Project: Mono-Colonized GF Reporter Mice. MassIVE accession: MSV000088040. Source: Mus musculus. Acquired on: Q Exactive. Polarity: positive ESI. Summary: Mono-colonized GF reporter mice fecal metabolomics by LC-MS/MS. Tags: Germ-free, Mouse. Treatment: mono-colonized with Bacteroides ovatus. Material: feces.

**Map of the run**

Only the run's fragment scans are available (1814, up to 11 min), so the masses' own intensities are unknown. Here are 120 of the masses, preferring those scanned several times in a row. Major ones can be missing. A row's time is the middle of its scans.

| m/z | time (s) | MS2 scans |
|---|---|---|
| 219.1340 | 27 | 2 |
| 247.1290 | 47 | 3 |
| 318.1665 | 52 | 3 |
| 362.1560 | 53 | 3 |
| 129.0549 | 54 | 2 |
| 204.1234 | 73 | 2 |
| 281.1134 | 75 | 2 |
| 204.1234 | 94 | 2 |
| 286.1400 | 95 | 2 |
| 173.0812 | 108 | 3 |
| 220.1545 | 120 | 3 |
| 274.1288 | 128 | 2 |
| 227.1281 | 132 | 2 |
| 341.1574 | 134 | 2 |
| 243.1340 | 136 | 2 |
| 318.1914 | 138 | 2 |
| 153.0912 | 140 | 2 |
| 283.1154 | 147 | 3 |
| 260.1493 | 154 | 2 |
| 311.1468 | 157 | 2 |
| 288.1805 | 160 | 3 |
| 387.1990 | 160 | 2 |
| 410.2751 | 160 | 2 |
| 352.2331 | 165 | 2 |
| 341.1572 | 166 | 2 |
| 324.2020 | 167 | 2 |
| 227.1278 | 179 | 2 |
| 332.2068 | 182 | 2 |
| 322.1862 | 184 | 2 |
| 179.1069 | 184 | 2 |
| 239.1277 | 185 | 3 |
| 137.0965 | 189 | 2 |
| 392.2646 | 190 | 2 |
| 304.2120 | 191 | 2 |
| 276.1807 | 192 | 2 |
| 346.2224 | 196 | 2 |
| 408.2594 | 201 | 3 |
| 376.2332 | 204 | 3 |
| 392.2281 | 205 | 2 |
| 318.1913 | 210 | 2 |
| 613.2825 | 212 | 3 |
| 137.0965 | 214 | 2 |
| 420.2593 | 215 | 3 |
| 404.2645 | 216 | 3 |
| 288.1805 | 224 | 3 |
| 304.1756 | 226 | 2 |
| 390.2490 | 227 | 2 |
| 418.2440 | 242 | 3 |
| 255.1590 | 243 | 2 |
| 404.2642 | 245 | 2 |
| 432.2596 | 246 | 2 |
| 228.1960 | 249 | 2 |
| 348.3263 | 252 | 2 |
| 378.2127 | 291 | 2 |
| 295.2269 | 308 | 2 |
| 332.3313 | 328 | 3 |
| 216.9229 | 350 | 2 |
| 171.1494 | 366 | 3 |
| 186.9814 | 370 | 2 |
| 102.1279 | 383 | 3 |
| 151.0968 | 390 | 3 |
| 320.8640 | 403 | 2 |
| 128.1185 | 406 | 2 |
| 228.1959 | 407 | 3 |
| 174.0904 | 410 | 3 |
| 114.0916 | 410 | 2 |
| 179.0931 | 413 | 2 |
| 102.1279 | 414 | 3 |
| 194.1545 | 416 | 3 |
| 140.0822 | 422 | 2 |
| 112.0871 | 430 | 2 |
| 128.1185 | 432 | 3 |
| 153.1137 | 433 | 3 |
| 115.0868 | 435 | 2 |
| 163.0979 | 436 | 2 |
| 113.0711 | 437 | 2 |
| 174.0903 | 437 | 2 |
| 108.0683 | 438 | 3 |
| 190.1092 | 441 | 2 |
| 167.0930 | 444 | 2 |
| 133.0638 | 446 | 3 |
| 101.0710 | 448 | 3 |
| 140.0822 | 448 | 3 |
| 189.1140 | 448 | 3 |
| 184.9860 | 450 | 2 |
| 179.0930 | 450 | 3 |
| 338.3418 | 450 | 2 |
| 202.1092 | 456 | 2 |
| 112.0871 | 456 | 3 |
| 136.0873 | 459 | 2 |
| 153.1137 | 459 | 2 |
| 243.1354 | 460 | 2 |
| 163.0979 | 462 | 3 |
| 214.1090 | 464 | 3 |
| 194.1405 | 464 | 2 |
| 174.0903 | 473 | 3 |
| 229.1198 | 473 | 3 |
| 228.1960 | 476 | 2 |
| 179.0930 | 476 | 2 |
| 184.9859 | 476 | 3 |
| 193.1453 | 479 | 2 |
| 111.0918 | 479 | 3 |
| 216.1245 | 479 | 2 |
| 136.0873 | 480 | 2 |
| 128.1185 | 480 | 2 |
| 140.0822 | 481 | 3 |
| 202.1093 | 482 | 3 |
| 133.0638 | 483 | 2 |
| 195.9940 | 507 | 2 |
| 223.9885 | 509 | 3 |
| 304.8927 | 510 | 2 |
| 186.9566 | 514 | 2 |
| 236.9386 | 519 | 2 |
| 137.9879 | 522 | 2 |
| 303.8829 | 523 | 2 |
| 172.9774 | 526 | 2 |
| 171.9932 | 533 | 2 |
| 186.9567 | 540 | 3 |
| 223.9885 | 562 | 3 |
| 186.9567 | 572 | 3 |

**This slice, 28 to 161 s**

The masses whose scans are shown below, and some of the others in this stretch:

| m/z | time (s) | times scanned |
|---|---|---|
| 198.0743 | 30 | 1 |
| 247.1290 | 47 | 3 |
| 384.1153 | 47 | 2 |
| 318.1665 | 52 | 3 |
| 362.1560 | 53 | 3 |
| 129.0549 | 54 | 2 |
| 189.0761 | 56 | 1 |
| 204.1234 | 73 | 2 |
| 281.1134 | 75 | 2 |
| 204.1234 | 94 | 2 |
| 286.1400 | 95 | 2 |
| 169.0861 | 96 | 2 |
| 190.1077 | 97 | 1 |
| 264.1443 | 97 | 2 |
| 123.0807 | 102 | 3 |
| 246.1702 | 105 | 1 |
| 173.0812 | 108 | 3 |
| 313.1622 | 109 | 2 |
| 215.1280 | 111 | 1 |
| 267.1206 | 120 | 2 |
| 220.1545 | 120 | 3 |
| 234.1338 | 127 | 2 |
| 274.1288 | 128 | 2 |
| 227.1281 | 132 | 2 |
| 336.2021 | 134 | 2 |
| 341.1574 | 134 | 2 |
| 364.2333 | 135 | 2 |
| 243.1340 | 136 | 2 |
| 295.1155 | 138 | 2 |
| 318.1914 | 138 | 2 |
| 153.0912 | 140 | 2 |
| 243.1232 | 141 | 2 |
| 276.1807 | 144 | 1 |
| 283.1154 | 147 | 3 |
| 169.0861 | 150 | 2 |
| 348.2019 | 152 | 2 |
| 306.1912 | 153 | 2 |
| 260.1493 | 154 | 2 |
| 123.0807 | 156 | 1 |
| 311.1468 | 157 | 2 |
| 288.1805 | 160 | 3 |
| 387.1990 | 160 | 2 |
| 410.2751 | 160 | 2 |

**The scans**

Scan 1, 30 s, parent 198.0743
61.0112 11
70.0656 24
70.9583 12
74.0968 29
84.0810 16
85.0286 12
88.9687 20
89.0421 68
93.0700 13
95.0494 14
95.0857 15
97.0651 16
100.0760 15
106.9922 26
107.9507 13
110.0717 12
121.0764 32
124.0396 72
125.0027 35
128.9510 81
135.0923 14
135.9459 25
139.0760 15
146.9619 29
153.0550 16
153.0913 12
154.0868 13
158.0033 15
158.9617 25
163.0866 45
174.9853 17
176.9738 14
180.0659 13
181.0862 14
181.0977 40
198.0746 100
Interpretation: Ion formula C7H13NNaO4+; adduct and structure open. Another ion of the same compound would help confirm this. Some main peaks are unassigned, so the spectrum may be mixed.

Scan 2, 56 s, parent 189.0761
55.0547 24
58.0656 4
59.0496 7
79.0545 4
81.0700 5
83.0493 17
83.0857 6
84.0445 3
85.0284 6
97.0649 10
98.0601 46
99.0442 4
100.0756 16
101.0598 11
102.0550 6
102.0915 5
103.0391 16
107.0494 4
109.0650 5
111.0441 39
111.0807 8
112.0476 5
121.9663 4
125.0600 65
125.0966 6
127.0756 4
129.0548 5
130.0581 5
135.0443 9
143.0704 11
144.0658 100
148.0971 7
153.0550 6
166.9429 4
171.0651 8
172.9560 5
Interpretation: Ion C8H13O5+, likely [M+H]+ of C8H12O5; structure open.
Annotated peaks: 55.0547: C4H7+ | 59.0496: C3H7O+ | 79.0545: C6H7+ | 81.0700: C6H9+ | 83.0493: C5H7O+ | 83.0857: C6H11+ | 85.0284: C4H5O2+ | 97.0649: C6H9O+ | 101.0598: C5H9O2+ | 103.0391: C4H7O3+ | 107.0494: C7H7O+ | 109.0650: C7H9O+ | 111.0441: C6H7O2+ | 111.0807: C7H11O+ | 125.0600: C7H9O2+ | 127.0756: C7H11O2+ | 129.0548: C6H9O3+ | 135.0443: C8H7O2+ | 143.0704: C7H11O3+ | 153.0550: C8H9O3+ | 171.0651: C8H11O4+

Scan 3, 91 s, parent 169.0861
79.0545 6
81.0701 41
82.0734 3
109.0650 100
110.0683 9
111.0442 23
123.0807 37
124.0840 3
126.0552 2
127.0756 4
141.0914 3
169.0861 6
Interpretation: Ion formula C9H13O3+; adduct and structure open.
Annotated peaks: 79.0545: C6H7+ | 81.0701: C6H9+ | 109.0650: C7H9O+ | 111.0442: C6H7O2+ | 127.0756: C7H11O2+ | 169.0861: precursor

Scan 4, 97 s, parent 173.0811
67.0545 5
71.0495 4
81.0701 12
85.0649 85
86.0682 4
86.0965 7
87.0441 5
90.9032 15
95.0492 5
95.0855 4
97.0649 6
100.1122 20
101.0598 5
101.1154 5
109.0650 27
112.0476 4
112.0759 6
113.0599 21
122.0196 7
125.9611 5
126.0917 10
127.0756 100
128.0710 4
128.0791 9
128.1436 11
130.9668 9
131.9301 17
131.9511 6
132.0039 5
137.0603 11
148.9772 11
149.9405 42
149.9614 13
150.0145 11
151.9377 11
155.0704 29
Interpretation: Ion C8H13O4+, likely [M+H]+ of C8H12O4; structure open.
Annotated peaks: 67.0545: C5H7+ | 71.0495: C4H7O+ | 81.0701: C6H9+ | 85.0649: C5H9O+ | 87.0441: C4H7O2+ | 95.0492: C6H7O+ | 95.0855: C7H11+ | 97.0649: C6H9O+ | 101.0598: C5H9O2+ | 109.0650: C7H9O+ | 113.0599: C6H9O2+ | 127.0756: C7H11O2+ | 137.0603: C8H9O2+ | 155.0704: C8H11O3+

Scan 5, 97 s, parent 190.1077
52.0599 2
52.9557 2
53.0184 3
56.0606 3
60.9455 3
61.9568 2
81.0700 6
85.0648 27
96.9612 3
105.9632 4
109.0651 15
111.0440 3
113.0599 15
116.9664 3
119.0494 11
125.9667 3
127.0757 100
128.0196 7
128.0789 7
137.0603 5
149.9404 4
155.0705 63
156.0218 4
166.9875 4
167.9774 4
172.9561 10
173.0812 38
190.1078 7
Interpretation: Ion C8H16NO4+, likely [M+NH4]+ of C8H12O4; structure open.
Candidates for C8H12O4 [M+NH4]+, with the chance of each: CC1(CCC(=O)O)CCC(=O)O1 (in silico) (0.11) | 2-(7-oxooxepan-2-yl)acetic acid, O=C(O)CC1CCCCC(=O)O1 (0.08) | CC1(C)OC(=O)CC1CC(=O)O (0.04) | 2-(3,3-dimethyl-5-oxooxolan-2-yl)acetic acid, CC1(C)CC(=O)OC1CC(=O)O (0.04) | none of these (0.73)
Annotated peaks: 81.0700: C6H9+ | 85.0648: C5H9O+ | 109.0651: C7H9O+ | 113.0599: C6H9O2+ | 119.0494: C8H7O+ | 127.0757: C7H11O2+ | 137.0603: C8H9O2+ | 155.0705: C8H11O3+ | 173.0812: C8H13O4+ | 190.1078: precursor

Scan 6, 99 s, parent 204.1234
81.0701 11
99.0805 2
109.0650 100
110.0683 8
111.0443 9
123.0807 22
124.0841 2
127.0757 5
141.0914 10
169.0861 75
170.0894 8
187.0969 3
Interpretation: Ion formula C9H18NO4+; adduct and structure open.
Annotated peaks: 81.0701: C6H9+ | 109.0650: C7H9O+ | 111.0443: C6H7O2+ | 127.0757: C7H11O2+ | 141.0914: C8H13O2+ | 169.0861: C9H13O3+

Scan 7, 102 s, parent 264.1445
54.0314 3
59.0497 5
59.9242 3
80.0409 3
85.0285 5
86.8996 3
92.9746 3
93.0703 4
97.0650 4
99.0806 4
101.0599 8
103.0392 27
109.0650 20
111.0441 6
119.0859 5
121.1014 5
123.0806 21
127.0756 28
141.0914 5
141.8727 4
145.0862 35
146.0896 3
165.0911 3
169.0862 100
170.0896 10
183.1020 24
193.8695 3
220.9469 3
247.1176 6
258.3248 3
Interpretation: Ion formula C11H22NO6+; adduct and structure open.
Annotated peaks: 59.0497: C3H7O+ | 85.0285: C4H5O2+ | 99.0806: C6H11O+ | 101.0599: C5H9O2+ | 103.0392: C4H7O3+ | 109.0650: C7H9O+ | 111.0441: C6H7O2+ | 119.0859: C9H11+ | 121.1014: C9H13+ | 127.0756: C7H11O2+ | 141.0914: C8H13O2+ | 145.0862: C7H13O3+ | 169.0862: C9H13O3+ | 183.1020: C10H15O3+ | 247.1176: C11H19O6+

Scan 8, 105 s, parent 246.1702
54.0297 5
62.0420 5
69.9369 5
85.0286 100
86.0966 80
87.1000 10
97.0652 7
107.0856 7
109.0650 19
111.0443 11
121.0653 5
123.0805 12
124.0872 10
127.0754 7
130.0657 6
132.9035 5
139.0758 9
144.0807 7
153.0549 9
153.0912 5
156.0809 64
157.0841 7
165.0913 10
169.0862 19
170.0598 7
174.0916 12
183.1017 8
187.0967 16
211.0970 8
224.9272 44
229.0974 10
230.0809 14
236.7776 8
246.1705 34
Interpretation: Ion formula C12H24NO4+; adduct and structure open.
Annotated peaks: 85.0286: C4H5O2+ | 86.0966: C5H12N+ | 97.0652: C6H9O+ | 107.0856: C8H11+ | 109.0650: C7H9O+ | 111.0443: C6H7O2+ | 121.0653: C8H9O+ | 127.0754: C7H11O2+ | 130.0657: C9H8N+ | 144.0807: C10H10N+ | 153.0912: C9H13O2+ | 165.0913: C10H13O2+ | 169.0862: C9H13O3+ | 183.1017: C10H15O3+ | 187.0967: C9H15O4+ | 246.1705: precursor

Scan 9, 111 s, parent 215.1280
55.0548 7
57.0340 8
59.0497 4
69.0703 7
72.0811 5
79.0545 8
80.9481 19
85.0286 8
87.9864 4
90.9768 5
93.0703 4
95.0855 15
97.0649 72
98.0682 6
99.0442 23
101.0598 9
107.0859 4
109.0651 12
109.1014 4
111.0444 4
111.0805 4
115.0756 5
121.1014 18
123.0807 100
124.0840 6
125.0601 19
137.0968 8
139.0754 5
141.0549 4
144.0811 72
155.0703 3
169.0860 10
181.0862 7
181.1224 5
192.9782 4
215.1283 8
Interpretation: Ion C11H19O4+, likely [M+H]+ of C11H18O4; structure open.
Annotated peaks: 55.0548: C4H7+ | 57.0340: C3H5O+ | 69.0703: C5H9+ | 79.0545: C6H7+ | 85.0286: C4H5O2+ | 93.0703: C7H9+ | 95.0855: C7H11+ | 97.0649: C6H9O+ | 99.0442: C5H7O2+ | 101.0598: C5H9O2+ | 109.0651: C7H9O+ | 111.0805: C7H11O+ | 115.0756: C6H11O2+ | 121.1014: C9H13+ | 125.0601: C7H9O2+ | 137.0968: C9H13O+ | 139.0754: C8H11O2+ | 141.0549: C7H9O3+ | 169.0860: C9H13O3+ | 181.0862: C10H13O3+ | 215.1283: precursor

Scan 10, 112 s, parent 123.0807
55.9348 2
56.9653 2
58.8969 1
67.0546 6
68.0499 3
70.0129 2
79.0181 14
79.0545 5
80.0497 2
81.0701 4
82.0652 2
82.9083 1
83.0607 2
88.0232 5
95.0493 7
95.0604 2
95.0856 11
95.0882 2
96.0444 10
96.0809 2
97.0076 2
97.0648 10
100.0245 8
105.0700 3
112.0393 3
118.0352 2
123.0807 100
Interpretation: Ion formula C8H11O+; adduct and structure open.
Annotated peaks: 67.0546: C5H7+ | 79.0181: C5H3O+ | 79.0545: C6H7+ | 81.0701: C6H9+ | 95.0493: C6H7O+ | 95.0856: C7H11+ | 97.0648: C6H9O+ | 105.0700: C8H9+

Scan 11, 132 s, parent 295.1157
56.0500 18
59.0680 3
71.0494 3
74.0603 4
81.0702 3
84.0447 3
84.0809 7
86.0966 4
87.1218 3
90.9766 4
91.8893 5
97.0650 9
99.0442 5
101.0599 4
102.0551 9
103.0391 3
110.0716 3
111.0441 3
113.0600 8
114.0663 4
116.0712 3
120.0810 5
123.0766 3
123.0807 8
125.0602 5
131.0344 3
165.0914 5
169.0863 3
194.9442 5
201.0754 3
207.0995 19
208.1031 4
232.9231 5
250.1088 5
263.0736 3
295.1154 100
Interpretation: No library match. Candidate ion formulas, none certain: C11H15N6O4+, score 0.08. Fragments with one fitting formula: 131.0344 C5H7O4+, 125.0602 C7H9O2+, 120.0810 C8H10N+, 116.0712 C5H10NO2+, 114.0663 C4H8N3O+, 113.0600 C6H9O2+, 111.0441 C6H7O2+, 110.0716 C5H8N3+, 103.0391 C4H7O3+, 102.0551 C4H8NO2+, 101.0599 C5H9O2+, 99.0442 C5H7O2+, 97.0650 C6H9O+, 86.0966 C5H12N+, 84.0809 C5H10N+, 84.0447 C4H6NO+, 81.0702 C6H9+, 74.0603 C3H8NO+, 71.0494 C4H7O+, 56.0500 C3H6N+. Possible markers: 120.0810 (phenylalanine immonium), 110.0716 (histidine immonium), 86.0966 (leucine or isoleucine immonium).

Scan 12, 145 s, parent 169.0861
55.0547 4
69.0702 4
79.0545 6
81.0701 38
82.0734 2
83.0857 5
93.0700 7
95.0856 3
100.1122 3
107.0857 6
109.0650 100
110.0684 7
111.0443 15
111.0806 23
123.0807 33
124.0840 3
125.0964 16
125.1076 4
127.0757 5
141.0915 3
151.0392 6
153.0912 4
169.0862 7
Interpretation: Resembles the [M+H]+ spectrum of 4-hydroxy-3-methylbenzoic acid (Cc1cc(C(=O)O)ccc1O, m/z 153.0546); the precursor differs by +CH4. (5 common, 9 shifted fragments) Likely C9H12O3, observed as [M+H]+. Treat the relationship as a lead only.
Annotated peaks: 69.0702: C5H9+ | 79.0545: C6H7+ | 81.0701: C6H9+ | 93.0700: C7H9+ | 95.0856: C7H11+ | 107.0857: C8H11+ | 109.0650: C7H9O+ | 111.0443: C6H7O2+ | 111.0806: C7H11O+ | 125.0964: C8H13O+ | 127.0757: C7H11O2+ | 141.0915: C8H13O2+ | 169.0862: precursor

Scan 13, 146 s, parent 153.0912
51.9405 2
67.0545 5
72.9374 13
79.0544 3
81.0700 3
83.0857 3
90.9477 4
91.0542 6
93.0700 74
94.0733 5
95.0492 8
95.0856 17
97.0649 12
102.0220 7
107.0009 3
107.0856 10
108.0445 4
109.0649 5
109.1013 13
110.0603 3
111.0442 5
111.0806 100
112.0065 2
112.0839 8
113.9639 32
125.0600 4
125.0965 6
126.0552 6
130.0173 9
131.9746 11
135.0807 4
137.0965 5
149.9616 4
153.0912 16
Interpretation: Ion formula C9H13O2+; adduct and structure open.
Annotated peaks: 67.0545: C5H7+ | 91.0542: C7H7+ | 93.0700: C7H9+ | 95.0492: C6H7O+ | 95.0856: C7H11+ | 97.0649: C6H9O+ | 107.0856: C8H11+ | 109.0649: C7H9O+ | 109.1013: C8H13+ | 111.0442: C6H7O2+ | 111.0806: C7H11O+ | 125.0600: C7H9O2+ | 125.0965: C8H13O+ | 153.0912: precursor

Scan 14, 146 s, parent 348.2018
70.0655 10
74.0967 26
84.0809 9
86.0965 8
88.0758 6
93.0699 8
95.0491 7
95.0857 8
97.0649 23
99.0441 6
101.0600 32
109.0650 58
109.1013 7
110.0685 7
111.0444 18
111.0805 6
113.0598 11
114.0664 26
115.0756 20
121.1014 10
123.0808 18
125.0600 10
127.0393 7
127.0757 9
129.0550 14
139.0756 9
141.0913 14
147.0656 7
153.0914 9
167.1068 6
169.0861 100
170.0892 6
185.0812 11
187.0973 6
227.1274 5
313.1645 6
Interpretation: Ion formula C16H30NO7+; adduct and structure open.
Annotated peaks: 93.0699: C7H9+ | 95.0491: C6H7O+ | 95.0857: C7H11+ | 97.0649: C6H9O+ | 99.0441: C5H7O2+ | 101.0600: C5H9O2+ | 109.0650: C7H9O+ | 109.1013: C8H13+ | 111.0444: C6H7O2+ | 111.0805: C7H11O+ | 113.0598: C6H9O2+ | 115.0756: C6H11O2+ | 121.1014: C9H13+ | 125.0600: C7H9O2+ | 127.0393: C6H7O3+ | 127.0757: C7H11O2+ | 129.0550: C6H9O3+ | 139.0756: C8H11O2+ | 141.0913: C8H13O2+ | 147.0656: C6H11O4+ | 153.0914: C9H13O2+ | 167.1068: C10H15O2+ | 169.0861: C9H13O3+ | 185.0812: C9H13O4+ | 187.0973: C9H15O4+ | 227.1274: C12H19O4+ | 313.1645: C16H25O6+

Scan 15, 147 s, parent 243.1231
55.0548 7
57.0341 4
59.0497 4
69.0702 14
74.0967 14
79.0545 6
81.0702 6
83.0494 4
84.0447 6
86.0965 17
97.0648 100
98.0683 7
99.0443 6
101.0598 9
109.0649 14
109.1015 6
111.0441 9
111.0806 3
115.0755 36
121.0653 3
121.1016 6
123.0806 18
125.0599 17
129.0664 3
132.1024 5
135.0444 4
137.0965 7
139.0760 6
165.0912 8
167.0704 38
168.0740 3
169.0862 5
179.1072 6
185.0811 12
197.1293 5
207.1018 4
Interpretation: The ion is best explained as C12H19O5+.
Annotated peaks: 55.0548: C4H7+ | 57.0341: C3H5O+ | 69.0702: C5H9+ | 79.0545: C6H7+ | 81.0702: C6H9+ | 97.0648: C6H9O+ | 99.0443: C5H7O2+ | 101.0598: C5H9O2+ | 109.0649: C7H9O+ | 109.1015: C8H13+ | 111.0441: C6H7O2+ | 115.0755: C6H11O2+ | 121.1016: C9H13+ | 125.0599: C7H9O2+ | 137.0965: C9H13O+ | 139.0760: C8H11O2+ | 165.0912: C10H13O2+ | 167.0704: C9H11O3+ | 169.0862: C9H13O3+ | 179.1072: C11H15O2+ | 185.0811: C9H13O4+

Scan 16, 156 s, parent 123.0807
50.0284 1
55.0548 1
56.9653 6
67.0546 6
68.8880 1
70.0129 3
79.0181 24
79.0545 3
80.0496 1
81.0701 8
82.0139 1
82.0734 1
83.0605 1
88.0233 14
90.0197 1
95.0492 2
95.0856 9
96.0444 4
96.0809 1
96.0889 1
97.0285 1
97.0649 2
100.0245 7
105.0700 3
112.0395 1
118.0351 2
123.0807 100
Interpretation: Ion C8H11O+, likely [M+H]+ of C8H10O; structure open.
Annotated peaks: 67.0546: C5H7+ | 79.0181: C5H3O+ | 79.0545: C6H7+ | 81.0701: C6H9+ | 95.0492: C6H7O+ | 95.0856: C7H11+ | 97.0649: C6H9O+ | 105.0700: C8H9+

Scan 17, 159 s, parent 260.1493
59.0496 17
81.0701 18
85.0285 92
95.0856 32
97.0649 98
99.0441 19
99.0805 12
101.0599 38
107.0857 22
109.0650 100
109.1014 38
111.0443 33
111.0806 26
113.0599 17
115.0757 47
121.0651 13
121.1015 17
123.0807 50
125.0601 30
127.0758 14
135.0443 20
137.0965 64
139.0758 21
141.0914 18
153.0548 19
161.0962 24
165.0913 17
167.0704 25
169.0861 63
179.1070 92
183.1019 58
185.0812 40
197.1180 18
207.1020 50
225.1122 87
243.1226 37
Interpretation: [M+H]+ of CAR 5:1;O, C12H21NO5 (rule-based lipid annotation). Only the carbons, unsaturation and extra oxygens of the chain are known.
Annotated peaks: 59.0496: C3H7O+ | 81.0701: C6H9+ | 85.0285: C4H5O2+ | 95.0856: C7H11+ | 97.0649: C6H9O+ | 99.0441: C5H7O2+ | 99.0805: C6H11O+ | 101.0599: C5H9O2+ | 107.0857: C8H11+ | 109.0650: C7H9O+ | 109.1014: C8H13+ | 111.0443: C6H7O2+ | 111.0806: C7H11O+ | 113.0599: C6H9O2+ | 115.0757: C6H11O2+ | 121.0651: C8H9O+ | 121.1015: C9H13+ | 125.0601: C7H9O2+ | 127.0758: C7H11O2+ | 135.0443: C8H7O2+ | 137.0965: C9H13O+ | 139.0758: C8H11O2+ | 141.0914: C8H13O2+ | 161.0962: C11H13O+ | 165.0913: C10H13O2+ | 167.0704: C9H11O3+ | 169.0861: C9H13O3+ | 179.1070: C11H15O2+ | 183.1019: C10H15O3+ | 185.0812: C9H13O4+ | 197.1180: C11H17O3+ | 207.1020: C12H15O3+ | 225.1122: C12H17O4+ | 243.1226: C12H19O5+

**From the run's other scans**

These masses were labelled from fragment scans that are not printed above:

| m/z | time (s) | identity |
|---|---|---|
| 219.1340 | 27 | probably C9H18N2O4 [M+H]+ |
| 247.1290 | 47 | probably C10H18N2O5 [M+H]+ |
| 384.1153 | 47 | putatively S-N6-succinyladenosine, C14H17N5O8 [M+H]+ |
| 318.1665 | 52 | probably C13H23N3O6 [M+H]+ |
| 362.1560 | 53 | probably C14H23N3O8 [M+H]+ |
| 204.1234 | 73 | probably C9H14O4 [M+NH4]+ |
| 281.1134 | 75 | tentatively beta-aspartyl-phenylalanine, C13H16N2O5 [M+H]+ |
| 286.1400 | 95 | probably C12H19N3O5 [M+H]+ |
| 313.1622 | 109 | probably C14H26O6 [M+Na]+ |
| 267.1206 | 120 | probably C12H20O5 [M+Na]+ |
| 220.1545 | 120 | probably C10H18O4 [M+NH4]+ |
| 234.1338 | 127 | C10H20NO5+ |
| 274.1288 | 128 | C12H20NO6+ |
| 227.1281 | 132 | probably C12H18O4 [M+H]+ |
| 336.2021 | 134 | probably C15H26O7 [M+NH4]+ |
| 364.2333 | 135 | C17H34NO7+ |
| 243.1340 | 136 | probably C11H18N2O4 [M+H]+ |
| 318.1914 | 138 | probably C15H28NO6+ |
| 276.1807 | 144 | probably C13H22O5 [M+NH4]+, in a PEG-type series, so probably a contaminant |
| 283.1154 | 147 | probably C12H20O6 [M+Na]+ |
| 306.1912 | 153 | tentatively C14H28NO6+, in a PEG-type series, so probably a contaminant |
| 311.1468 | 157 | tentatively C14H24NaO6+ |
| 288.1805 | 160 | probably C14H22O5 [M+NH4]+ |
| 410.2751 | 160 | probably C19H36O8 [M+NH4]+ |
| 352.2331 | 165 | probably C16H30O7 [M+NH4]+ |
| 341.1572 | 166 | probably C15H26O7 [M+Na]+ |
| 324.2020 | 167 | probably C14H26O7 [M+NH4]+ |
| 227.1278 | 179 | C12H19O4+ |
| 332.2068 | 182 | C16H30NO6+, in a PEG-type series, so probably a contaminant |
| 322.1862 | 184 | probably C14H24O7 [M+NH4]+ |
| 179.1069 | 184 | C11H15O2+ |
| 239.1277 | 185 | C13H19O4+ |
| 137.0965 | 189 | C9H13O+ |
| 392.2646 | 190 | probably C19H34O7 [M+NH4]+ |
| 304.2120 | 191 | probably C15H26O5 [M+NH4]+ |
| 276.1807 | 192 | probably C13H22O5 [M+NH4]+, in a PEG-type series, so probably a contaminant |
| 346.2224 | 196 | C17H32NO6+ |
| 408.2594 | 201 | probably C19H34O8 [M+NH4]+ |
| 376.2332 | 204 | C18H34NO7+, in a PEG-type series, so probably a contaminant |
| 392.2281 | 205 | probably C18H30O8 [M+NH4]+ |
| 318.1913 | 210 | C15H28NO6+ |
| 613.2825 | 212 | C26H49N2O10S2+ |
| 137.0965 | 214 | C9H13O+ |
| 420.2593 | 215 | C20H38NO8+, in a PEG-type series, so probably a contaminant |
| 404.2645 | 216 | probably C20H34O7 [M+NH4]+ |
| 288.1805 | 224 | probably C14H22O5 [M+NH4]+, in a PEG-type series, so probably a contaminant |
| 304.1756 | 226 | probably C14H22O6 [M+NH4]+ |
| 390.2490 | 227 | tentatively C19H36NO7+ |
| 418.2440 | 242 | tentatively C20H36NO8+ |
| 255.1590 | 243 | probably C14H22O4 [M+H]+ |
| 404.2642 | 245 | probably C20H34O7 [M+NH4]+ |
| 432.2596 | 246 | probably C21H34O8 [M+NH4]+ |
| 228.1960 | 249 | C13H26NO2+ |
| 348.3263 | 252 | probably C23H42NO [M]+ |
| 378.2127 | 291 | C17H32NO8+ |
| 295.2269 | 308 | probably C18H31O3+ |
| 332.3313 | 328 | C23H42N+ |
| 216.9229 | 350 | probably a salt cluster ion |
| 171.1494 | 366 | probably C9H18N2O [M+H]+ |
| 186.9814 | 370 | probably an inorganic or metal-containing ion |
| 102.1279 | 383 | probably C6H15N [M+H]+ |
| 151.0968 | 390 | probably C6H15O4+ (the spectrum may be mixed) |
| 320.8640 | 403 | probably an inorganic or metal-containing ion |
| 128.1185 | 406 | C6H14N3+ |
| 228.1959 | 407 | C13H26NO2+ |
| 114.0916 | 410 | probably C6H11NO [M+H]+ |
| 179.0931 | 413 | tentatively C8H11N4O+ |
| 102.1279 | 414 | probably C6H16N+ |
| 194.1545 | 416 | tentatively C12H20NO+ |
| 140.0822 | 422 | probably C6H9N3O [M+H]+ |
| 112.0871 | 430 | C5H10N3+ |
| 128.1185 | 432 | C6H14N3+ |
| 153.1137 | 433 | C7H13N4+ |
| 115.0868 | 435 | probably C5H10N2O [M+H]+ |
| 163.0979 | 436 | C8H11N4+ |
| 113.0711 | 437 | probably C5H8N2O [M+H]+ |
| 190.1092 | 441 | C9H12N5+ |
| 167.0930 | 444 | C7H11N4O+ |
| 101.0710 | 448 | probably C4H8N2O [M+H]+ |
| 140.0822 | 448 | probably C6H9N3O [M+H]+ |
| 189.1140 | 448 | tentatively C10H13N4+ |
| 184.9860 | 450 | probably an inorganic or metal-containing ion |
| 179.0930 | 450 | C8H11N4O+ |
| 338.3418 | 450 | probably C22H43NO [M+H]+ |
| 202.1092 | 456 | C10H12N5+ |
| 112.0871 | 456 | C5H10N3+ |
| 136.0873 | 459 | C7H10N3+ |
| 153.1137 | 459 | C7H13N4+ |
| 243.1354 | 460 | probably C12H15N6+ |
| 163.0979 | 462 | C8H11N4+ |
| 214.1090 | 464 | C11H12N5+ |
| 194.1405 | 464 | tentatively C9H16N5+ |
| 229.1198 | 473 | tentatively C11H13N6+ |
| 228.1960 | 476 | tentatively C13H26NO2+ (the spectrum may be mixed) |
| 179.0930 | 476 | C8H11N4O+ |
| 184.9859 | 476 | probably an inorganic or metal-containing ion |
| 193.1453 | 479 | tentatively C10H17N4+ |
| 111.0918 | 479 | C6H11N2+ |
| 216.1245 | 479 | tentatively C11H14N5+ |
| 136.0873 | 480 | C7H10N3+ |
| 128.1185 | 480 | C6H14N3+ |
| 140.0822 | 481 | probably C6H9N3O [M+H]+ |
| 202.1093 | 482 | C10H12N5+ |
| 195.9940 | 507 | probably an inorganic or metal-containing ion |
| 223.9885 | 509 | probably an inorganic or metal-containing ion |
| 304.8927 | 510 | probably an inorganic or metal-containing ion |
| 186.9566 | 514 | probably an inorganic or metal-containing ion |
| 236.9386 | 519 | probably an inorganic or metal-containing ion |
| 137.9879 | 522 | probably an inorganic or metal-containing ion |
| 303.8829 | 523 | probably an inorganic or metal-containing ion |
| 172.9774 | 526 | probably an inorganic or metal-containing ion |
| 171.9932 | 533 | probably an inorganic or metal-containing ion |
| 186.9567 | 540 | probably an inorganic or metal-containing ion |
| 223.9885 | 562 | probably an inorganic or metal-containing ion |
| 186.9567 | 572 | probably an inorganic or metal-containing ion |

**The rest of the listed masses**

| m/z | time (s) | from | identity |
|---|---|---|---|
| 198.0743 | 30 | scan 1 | probably C7H13NNaO4+ (the spectrum may be mixed) |
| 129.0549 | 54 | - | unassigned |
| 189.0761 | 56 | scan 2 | probably C8H12O5 [M+H]+ |
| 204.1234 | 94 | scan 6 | C9H18NO4+ |
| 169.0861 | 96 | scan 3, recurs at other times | C9H13O3+ (perhaps background, or a peak's tail) |
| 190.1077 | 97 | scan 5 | probably C8H12O4 [M+NH4]+ |
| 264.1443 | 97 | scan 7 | C11H22NO6+ |
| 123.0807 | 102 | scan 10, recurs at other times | C8H11O+ (perhaps background, or a peak's tail) |
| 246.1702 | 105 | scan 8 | C12H24NO4+ |
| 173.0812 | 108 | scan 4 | probably C8H12O4 [M+H]+ |
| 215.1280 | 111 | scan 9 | probably C11H18O4 [M+H]+ |
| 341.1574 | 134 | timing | probably [M+Na]+ of the molecule that gives 336.2021 (C15H26O7) |
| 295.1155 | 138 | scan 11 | unassigned |
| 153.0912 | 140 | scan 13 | C9H13O2+ |
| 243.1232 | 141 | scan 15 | C12H19O5+ |
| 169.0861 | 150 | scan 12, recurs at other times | probably C9H12O3 [M+H]+ (perhaps background, or a peak's tail) |
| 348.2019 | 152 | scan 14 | C16H30NO7+ |
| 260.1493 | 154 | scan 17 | CAR 5:1;O, C12H21NO5 [M+H]+ |
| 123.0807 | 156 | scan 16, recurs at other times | probably C8H10O [M+H]+ (perhaps background, or a peak's tail) |
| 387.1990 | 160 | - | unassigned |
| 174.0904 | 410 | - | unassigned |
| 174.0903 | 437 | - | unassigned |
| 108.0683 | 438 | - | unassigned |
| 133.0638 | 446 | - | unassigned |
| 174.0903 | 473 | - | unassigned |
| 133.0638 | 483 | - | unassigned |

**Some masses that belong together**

- At 134 s, 2 masses probably come from one molecule, C15H26O7: 336.2021 [M+NH4]+ and 341.1574 [M+Na]+.